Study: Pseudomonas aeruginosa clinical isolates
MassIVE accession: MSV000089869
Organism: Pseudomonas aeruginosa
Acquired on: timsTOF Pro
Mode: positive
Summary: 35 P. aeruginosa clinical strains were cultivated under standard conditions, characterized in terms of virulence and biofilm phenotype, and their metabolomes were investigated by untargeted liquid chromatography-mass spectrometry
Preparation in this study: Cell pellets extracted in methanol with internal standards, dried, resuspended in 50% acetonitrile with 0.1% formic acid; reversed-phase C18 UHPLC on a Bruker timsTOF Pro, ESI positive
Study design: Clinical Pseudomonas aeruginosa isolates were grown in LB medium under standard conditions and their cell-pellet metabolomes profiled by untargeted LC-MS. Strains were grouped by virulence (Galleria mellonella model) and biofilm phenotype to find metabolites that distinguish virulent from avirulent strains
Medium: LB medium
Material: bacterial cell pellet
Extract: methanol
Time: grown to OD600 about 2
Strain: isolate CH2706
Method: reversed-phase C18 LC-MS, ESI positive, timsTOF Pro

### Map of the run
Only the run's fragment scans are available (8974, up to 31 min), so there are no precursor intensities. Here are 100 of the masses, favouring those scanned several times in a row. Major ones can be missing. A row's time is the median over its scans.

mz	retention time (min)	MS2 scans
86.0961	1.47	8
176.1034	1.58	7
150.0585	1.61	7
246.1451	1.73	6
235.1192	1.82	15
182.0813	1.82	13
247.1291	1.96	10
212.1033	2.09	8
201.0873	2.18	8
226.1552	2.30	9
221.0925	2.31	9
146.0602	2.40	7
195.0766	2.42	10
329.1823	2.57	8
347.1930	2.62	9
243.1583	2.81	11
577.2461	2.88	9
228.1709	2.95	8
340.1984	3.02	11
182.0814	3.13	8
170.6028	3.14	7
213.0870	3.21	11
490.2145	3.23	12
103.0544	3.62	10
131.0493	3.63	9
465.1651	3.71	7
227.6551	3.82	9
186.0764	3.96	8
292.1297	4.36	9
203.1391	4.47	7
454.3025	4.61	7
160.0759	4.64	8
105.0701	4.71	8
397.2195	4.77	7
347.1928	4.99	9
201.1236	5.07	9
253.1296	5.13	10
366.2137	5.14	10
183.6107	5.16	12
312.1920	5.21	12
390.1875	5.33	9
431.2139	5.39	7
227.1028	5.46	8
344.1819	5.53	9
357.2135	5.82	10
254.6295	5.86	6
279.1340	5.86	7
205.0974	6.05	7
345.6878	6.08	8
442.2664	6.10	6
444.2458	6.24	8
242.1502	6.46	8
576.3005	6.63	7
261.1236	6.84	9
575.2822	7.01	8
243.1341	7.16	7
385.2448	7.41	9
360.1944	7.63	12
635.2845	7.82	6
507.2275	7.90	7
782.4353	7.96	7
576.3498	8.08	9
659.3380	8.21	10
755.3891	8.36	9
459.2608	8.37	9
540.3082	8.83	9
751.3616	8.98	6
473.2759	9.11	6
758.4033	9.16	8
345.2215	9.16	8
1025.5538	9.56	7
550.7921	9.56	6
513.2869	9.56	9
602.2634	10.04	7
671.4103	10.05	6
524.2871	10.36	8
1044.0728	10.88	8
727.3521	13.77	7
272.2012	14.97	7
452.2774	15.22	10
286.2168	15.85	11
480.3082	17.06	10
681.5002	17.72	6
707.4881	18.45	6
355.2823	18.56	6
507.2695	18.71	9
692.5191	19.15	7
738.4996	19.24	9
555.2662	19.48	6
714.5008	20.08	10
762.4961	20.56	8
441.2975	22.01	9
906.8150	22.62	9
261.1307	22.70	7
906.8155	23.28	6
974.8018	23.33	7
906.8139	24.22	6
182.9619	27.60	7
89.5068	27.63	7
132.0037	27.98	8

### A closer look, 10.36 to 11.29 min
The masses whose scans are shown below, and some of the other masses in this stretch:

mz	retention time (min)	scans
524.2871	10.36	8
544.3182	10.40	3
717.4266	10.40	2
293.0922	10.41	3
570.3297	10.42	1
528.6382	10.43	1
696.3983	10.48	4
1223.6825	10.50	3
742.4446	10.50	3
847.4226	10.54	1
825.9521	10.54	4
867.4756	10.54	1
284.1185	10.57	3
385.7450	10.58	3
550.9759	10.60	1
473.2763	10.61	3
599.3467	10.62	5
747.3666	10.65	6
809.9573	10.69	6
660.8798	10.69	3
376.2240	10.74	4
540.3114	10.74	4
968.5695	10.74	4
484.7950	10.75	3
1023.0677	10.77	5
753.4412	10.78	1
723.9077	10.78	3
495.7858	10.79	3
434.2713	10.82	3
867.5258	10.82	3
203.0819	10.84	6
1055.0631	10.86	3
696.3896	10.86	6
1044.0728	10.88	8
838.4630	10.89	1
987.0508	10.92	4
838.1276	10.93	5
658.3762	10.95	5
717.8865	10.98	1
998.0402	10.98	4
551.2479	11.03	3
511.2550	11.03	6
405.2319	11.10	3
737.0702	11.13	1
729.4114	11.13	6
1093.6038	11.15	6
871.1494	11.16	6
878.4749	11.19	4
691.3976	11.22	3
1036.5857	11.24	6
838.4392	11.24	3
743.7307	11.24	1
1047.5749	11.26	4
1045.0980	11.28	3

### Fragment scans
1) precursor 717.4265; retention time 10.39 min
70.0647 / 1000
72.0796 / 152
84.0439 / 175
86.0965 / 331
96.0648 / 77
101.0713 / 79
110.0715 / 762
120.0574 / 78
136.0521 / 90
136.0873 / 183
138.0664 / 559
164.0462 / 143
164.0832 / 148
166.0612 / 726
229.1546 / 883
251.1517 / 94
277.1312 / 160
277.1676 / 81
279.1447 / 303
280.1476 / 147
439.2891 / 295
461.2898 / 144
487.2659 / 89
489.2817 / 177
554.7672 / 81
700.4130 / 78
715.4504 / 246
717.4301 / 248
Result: Ion formula probably C35H57N8O8+. This scan alone may not settle the call.
Peaks: m/z 70.0647 C4H8N+; m/z 84.0439 C4H6NO+; m/z 86.0965 C5H12N+; m/z 101.0713 C4H9N2O+; m/z 110.0715 C5H8N3+; m/z 136.0873 C7H10N3+; m/z 138.0664 C6H8N3O+; m/z 164.0462 C7H6N3O2+; m/z 164.0832 C10H12O2+•; m/z 166.0612 C7H8N3O2+; m/z 229.1546 C11H21N2O3+; m/z 277.1312 C15H19NO4+•; m/z 461.2898 C27H41O6+; m/z 487.2659 C24H35N6O5+; m/z 489.2817 C24H37N6O5+; m/z 717.4301 C35H57N8O8+ precursor

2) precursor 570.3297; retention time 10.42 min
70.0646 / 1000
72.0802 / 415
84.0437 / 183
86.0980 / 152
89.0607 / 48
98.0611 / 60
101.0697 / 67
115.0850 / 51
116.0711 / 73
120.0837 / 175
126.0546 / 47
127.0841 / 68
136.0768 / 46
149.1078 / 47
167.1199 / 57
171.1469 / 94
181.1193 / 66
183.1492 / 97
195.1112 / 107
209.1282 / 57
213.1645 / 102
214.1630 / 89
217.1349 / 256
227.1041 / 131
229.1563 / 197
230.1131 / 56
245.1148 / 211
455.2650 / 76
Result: Ion formula probably C29H48NO10+. This spectrum alone may not be enough to confirm it.
Peaks: m/z 89.0607 C4H9O2+; m/z 213.1645 C16H21+; m/z 455.2650 C24H39O8+

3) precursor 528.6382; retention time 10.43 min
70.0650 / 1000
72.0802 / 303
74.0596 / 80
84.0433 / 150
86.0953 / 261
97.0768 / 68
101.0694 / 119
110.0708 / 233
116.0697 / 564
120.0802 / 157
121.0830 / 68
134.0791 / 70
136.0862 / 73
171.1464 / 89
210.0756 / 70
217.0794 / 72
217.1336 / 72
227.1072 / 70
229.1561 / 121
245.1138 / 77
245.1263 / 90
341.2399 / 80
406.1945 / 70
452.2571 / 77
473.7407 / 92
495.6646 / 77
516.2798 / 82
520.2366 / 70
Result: Low-mass fragments fit 110.0708 C5H8N3+, 74.0596 C3H8NO+, 70.0650 C4H8N+.

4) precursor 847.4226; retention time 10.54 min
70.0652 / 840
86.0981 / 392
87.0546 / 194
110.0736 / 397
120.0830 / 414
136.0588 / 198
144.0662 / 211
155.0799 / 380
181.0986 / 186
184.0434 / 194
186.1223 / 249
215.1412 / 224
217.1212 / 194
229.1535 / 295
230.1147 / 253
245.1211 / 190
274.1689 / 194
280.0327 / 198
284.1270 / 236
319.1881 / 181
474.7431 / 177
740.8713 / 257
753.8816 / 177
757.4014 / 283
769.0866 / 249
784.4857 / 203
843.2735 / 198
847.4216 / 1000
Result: Low-mass fragments fit 144.0662 C6H10NO3+, 70.0652 C4H8N+.

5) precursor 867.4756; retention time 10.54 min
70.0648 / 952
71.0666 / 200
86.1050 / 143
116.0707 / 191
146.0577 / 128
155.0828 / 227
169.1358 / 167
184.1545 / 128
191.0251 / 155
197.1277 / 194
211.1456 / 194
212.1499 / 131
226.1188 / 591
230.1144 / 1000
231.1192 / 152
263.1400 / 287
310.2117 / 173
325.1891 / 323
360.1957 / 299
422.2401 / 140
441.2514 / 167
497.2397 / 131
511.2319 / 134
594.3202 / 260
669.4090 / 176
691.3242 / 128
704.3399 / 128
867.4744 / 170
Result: Low-mass fragments fit 116.0707 C5H10NO2+, 70.0648 C4H8N+.

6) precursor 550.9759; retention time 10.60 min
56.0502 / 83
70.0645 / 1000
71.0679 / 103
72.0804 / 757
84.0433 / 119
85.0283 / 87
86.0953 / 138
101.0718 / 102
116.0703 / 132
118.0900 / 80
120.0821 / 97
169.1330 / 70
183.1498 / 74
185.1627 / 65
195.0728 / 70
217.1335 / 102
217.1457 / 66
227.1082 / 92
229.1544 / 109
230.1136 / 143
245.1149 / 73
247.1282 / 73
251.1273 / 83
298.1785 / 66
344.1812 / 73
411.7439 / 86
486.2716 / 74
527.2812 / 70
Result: Low-mass fragments fit 116.0703 C5H10NO2+, 85.0283 C4H5O2+, 72.0804 C4H10N+.

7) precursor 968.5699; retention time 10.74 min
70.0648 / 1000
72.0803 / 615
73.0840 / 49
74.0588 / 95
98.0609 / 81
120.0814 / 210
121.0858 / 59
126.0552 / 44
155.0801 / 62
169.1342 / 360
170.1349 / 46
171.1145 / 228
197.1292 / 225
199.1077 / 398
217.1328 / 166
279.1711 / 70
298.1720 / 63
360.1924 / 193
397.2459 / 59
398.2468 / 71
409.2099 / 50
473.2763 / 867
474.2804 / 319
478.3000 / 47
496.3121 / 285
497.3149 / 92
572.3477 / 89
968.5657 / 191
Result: Low-mass fragments fit 169.1342 C9H17N2O+, 120.0814 C8H10N+, 72.0803 C4H10N+, 70.0648 C4H8N+.

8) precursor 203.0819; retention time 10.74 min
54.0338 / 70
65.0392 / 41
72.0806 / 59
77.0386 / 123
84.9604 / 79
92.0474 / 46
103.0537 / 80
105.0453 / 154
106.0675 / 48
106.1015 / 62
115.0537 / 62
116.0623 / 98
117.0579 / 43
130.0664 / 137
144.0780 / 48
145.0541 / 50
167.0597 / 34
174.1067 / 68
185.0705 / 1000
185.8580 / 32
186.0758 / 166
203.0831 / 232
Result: [M+H]+ of C11H10N2O2; best candidate, uncertain: Vasicinone, O=c1c2ccccc2nc2n1CCC2O. Class: Diazanaphthalenes.
Chance of each structure for C11H10N2O2 [M+H]+: Vasicinone, O=c1c2ccccc2nc2n1CCC2O 63%; other 37%
Peaks: m/z 54.0338 C3H4N+; m/z 65.0392 C5H5+; m/z 77.0386 C6H5+; m/z 103.0537 C8H7+; m/z 105.0453 C6H5N2+ (C5H6O2 lost); m/z 115.0537 C9H7+ (C2H4N2O2 lost); m/z 185.0705 C11H9N2O+ (H2O lost); m/z 203.0831 C11H11N2O2+ precursor

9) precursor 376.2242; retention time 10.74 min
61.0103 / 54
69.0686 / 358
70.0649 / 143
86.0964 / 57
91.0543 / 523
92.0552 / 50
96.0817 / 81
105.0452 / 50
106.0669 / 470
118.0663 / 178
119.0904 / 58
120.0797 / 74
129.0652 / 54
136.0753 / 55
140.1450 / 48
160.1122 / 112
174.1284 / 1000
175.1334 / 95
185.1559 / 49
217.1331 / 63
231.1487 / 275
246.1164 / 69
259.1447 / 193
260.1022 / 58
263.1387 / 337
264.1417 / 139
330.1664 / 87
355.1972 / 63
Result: Ion formula probably C20H30N3O4+. This scan alone may not settle the call.
Peaks: m/z 70.0649 C4H8N+; m/z 86.0964 C5H12N+; m/z 91.0543 C7H7+; m/z 96.0817 C6H10N+; m/z 105.0452 C6H5N2+; m/z 129.0652 C5H9N2O2+; m/z 136.0753 C8H10NO+; m/z 160.1122 C11H14N+; m/z 174.1284 C12H16N+; m/z 217.1331 C13H17N2O+; m/z 231.1487 C14H19N2O+; m/z 259.1447 C15H19N2O2+; m/z 263.1387 C14H19N2O3+

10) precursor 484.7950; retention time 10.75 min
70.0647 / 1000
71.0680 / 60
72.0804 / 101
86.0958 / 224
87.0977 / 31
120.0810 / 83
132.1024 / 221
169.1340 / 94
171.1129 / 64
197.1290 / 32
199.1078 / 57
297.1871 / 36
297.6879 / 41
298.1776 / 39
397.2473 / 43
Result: Low-mass fragments fit 171.1129 C8H15N2O2+, 169.1340 C9H17N2O+, 132.1024 C6H14NO2+, 120.0810 C8H10N+, 72.0804 C4H10N+, 70.0647 C4H8N+.

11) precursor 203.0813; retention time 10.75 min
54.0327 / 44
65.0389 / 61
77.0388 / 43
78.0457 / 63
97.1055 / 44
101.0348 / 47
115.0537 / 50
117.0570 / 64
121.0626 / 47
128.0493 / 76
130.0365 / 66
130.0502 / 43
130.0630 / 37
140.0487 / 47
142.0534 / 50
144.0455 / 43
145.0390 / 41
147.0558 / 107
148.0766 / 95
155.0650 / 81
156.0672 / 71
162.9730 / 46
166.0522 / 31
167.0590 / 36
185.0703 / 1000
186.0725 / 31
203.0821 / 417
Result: [M+H]+ of C11H10N2O2; best candidate, uncertain: Vasicinone, O=c1c2ccccc2nc2n1CCC2O.
Chance of each structure for C11H10N2O2 [M+H]+: Vasicinone, O=c1c2ccccc2nc2n1CCC2O 58%; other 42%
Peaks: m/z 65.0389 C5H5+; m/z 77.0388 C6H5+; m/z 101.0348 C3H5N2O2+; m/z 115.0537 C9H7+ (C2H4N2O2 lost); m/z 128.0493 C9H6N+ (C2H5NO2 lost); m/z 140.0487 C10H6N+ (CH5NO2 lost); m/z 144.0455 C9H6NO+ (C2H5NO lost); m/z 145.0390 C8H5N2O+ (C3H6O lost); m/z 147.0558 C8H7N2O+ (C3H4O lost); m/z 148.0766 C9H10NO+ (C2HNO lost); m/z 185.0703 C11H9N2O+ (H2O lost); m/z 203.0821 C11H11N2O2+ precursor

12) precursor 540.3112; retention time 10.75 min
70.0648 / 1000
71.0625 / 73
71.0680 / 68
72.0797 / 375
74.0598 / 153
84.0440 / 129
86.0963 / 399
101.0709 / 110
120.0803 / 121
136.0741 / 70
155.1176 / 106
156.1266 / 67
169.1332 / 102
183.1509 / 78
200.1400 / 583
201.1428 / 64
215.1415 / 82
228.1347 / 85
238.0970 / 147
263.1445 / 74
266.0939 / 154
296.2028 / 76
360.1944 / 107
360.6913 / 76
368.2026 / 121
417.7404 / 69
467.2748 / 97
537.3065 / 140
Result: Low-mass fragments fit 101.0709 C4H9N2O+, 86.0963 C5H12N+, 84.0440 C4H6NO+, 74.0598 C3H8NO+, 70.0648 C4H8N+.

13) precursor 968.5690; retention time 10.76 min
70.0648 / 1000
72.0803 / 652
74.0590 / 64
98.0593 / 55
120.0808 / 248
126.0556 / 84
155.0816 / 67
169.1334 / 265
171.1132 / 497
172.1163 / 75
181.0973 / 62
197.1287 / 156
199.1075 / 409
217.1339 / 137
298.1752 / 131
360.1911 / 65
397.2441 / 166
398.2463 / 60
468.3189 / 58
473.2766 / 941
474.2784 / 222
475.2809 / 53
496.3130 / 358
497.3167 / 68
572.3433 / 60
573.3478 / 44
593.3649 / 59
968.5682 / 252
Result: Low-mass fragments fit 171.1132 C8H15N2O2+, 169.1334 C9H17N2O+, 155.0816 C7H11N2O2+, 126.0556 C6H8NO2+, 120.0808 C8H10N+, 72.0803 C4H10N+, 70.0648 C4H8N+.

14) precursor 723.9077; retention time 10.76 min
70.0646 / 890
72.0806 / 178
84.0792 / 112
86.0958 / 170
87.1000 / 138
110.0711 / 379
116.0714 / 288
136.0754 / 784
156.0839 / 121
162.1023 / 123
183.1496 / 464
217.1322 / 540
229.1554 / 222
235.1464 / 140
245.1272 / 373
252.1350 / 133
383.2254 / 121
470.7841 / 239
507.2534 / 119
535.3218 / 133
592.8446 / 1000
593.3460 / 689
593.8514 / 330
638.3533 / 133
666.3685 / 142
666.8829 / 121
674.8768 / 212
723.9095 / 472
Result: Low-mass fragments fit 162.1023 C9H12N3+, 110.0711 C5H8N3+, 72.0806 C4H10N+, 70.0646 C4H8N+.

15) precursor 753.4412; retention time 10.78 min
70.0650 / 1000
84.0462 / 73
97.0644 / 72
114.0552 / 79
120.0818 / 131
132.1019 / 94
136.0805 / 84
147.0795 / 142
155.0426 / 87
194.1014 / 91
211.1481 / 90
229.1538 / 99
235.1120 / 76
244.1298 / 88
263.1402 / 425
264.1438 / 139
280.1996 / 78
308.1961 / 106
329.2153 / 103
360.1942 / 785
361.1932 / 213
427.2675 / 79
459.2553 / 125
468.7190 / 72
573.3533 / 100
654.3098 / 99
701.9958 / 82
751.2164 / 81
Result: Low-mass fragments fit 132.1019 C6H14NO2+, 114.0552 C5H8NO2+, 70.0650 C4H8N+.

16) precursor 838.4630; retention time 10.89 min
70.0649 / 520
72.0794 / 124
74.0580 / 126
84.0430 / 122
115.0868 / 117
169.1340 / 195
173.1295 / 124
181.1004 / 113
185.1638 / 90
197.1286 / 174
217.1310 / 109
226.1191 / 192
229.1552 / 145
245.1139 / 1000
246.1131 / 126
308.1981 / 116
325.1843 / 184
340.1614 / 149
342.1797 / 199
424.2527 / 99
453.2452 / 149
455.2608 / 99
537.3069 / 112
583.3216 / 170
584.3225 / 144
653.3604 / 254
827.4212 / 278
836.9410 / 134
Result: Low-mass fragments fit 169.1340 C9H17N2O+, 115.0868 C5H11N2O+, 70.0649 C4H8N+.

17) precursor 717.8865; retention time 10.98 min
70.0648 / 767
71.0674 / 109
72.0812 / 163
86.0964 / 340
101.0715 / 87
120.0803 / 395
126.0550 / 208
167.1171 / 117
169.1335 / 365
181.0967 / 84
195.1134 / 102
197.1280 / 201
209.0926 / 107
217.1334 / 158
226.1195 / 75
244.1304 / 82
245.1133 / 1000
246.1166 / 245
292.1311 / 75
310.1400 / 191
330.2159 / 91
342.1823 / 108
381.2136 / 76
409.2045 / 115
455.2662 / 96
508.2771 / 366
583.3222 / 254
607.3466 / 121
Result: Low-mass fragments fit 169.1335 C9H17N2O+, 126.0550 C6H8NO2+, 120.0803 C8H10N+, 101.0715 C4H9N2O+, 86.0964 C5H12N+, 72.0812 C4H10N+, 70.0648 C4H8N+.

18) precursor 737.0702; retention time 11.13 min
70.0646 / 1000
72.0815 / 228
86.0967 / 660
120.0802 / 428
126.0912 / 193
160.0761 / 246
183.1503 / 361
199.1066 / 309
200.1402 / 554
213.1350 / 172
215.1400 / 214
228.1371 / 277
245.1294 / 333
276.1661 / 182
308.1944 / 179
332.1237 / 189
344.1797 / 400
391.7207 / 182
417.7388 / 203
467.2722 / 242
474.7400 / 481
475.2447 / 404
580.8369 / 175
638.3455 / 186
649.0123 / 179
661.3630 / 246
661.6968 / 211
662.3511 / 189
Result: Low-mass fragments fit 126.0912 C7H12NO+, 86.0967 C5H12N+.

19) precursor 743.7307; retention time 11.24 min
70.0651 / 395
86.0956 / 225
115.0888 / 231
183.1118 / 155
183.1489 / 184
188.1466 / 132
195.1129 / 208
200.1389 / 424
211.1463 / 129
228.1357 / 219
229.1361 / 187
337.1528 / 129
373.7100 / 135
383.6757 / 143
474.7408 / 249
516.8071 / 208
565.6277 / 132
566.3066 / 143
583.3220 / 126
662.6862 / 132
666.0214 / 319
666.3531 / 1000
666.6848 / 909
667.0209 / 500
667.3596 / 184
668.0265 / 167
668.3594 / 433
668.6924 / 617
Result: Low-mass fragments fit 70.0651 C4H8N+.

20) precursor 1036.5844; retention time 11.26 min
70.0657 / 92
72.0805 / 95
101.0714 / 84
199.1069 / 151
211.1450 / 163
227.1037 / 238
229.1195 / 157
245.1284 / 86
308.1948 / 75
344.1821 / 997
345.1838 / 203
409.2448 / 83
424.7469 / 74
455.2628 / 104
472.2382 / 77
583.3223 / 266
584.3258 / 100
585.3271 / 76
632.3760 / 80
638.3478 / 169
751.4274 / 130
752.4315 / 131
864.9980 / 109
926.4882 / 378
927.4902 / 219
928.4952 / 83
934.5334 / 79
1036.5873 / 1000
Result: Low-mass fragments fit 101.0714 C4H9N2O+, 72.0805 C4H10N+, 70.0657 C4H8N+.

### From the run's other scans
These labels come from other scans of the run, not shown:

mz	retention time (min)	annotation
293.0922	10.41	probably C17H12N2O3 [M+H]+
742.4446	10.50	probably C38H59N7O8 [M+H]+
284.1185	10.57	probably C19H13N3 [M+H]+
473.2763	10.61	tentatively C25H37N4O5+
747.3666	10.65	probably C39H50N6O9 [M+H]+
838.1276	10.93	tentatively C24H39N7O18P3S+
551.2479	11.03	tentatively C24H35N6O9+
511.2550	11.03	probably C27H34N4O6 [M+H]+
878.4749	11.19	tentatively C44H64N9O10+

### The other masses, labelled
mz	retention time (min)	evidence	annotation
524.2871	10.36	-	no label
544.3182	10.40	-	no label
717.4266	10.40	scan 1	tentatively C35H57N8O8+
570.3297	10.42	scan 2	tentatively C29H48NO10+
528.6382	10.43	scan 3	no label
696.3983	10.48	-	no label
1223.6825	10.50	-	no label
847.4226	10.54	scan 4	no label
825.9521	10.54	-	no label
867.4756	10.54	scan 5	no label
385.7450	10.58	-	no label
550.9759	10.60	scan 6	no label
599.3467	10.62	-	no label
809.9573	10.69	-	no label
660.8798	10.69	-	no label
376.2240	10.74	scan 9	tentatively C20H30N3O4+
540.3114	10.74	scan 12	no label
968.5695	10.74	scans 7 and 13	no label
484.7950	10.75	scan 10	no label
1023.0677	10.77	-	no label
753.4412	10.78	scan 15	no label
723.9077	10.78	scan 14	no label
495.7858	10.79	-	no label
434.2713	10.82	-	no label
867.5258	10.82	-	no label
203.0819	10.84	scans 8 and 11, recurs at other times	tentatively Vasicinone, C11H10N2O2 [M+H]+ (perhaps background, or a peak's tail)
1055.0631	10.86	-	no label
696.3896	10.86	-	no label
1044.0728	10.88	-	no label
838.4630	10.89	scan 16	no label
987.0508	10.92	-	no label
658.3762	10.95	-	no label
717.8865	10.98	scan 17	no label
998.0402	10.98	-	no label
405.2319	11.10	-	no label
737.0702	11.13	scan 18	no label
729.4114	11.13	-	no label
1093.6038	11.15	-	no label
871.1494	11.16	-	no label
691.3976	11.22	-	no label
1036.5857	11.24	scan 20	no label
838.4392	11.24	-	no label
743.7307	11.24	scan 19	no label
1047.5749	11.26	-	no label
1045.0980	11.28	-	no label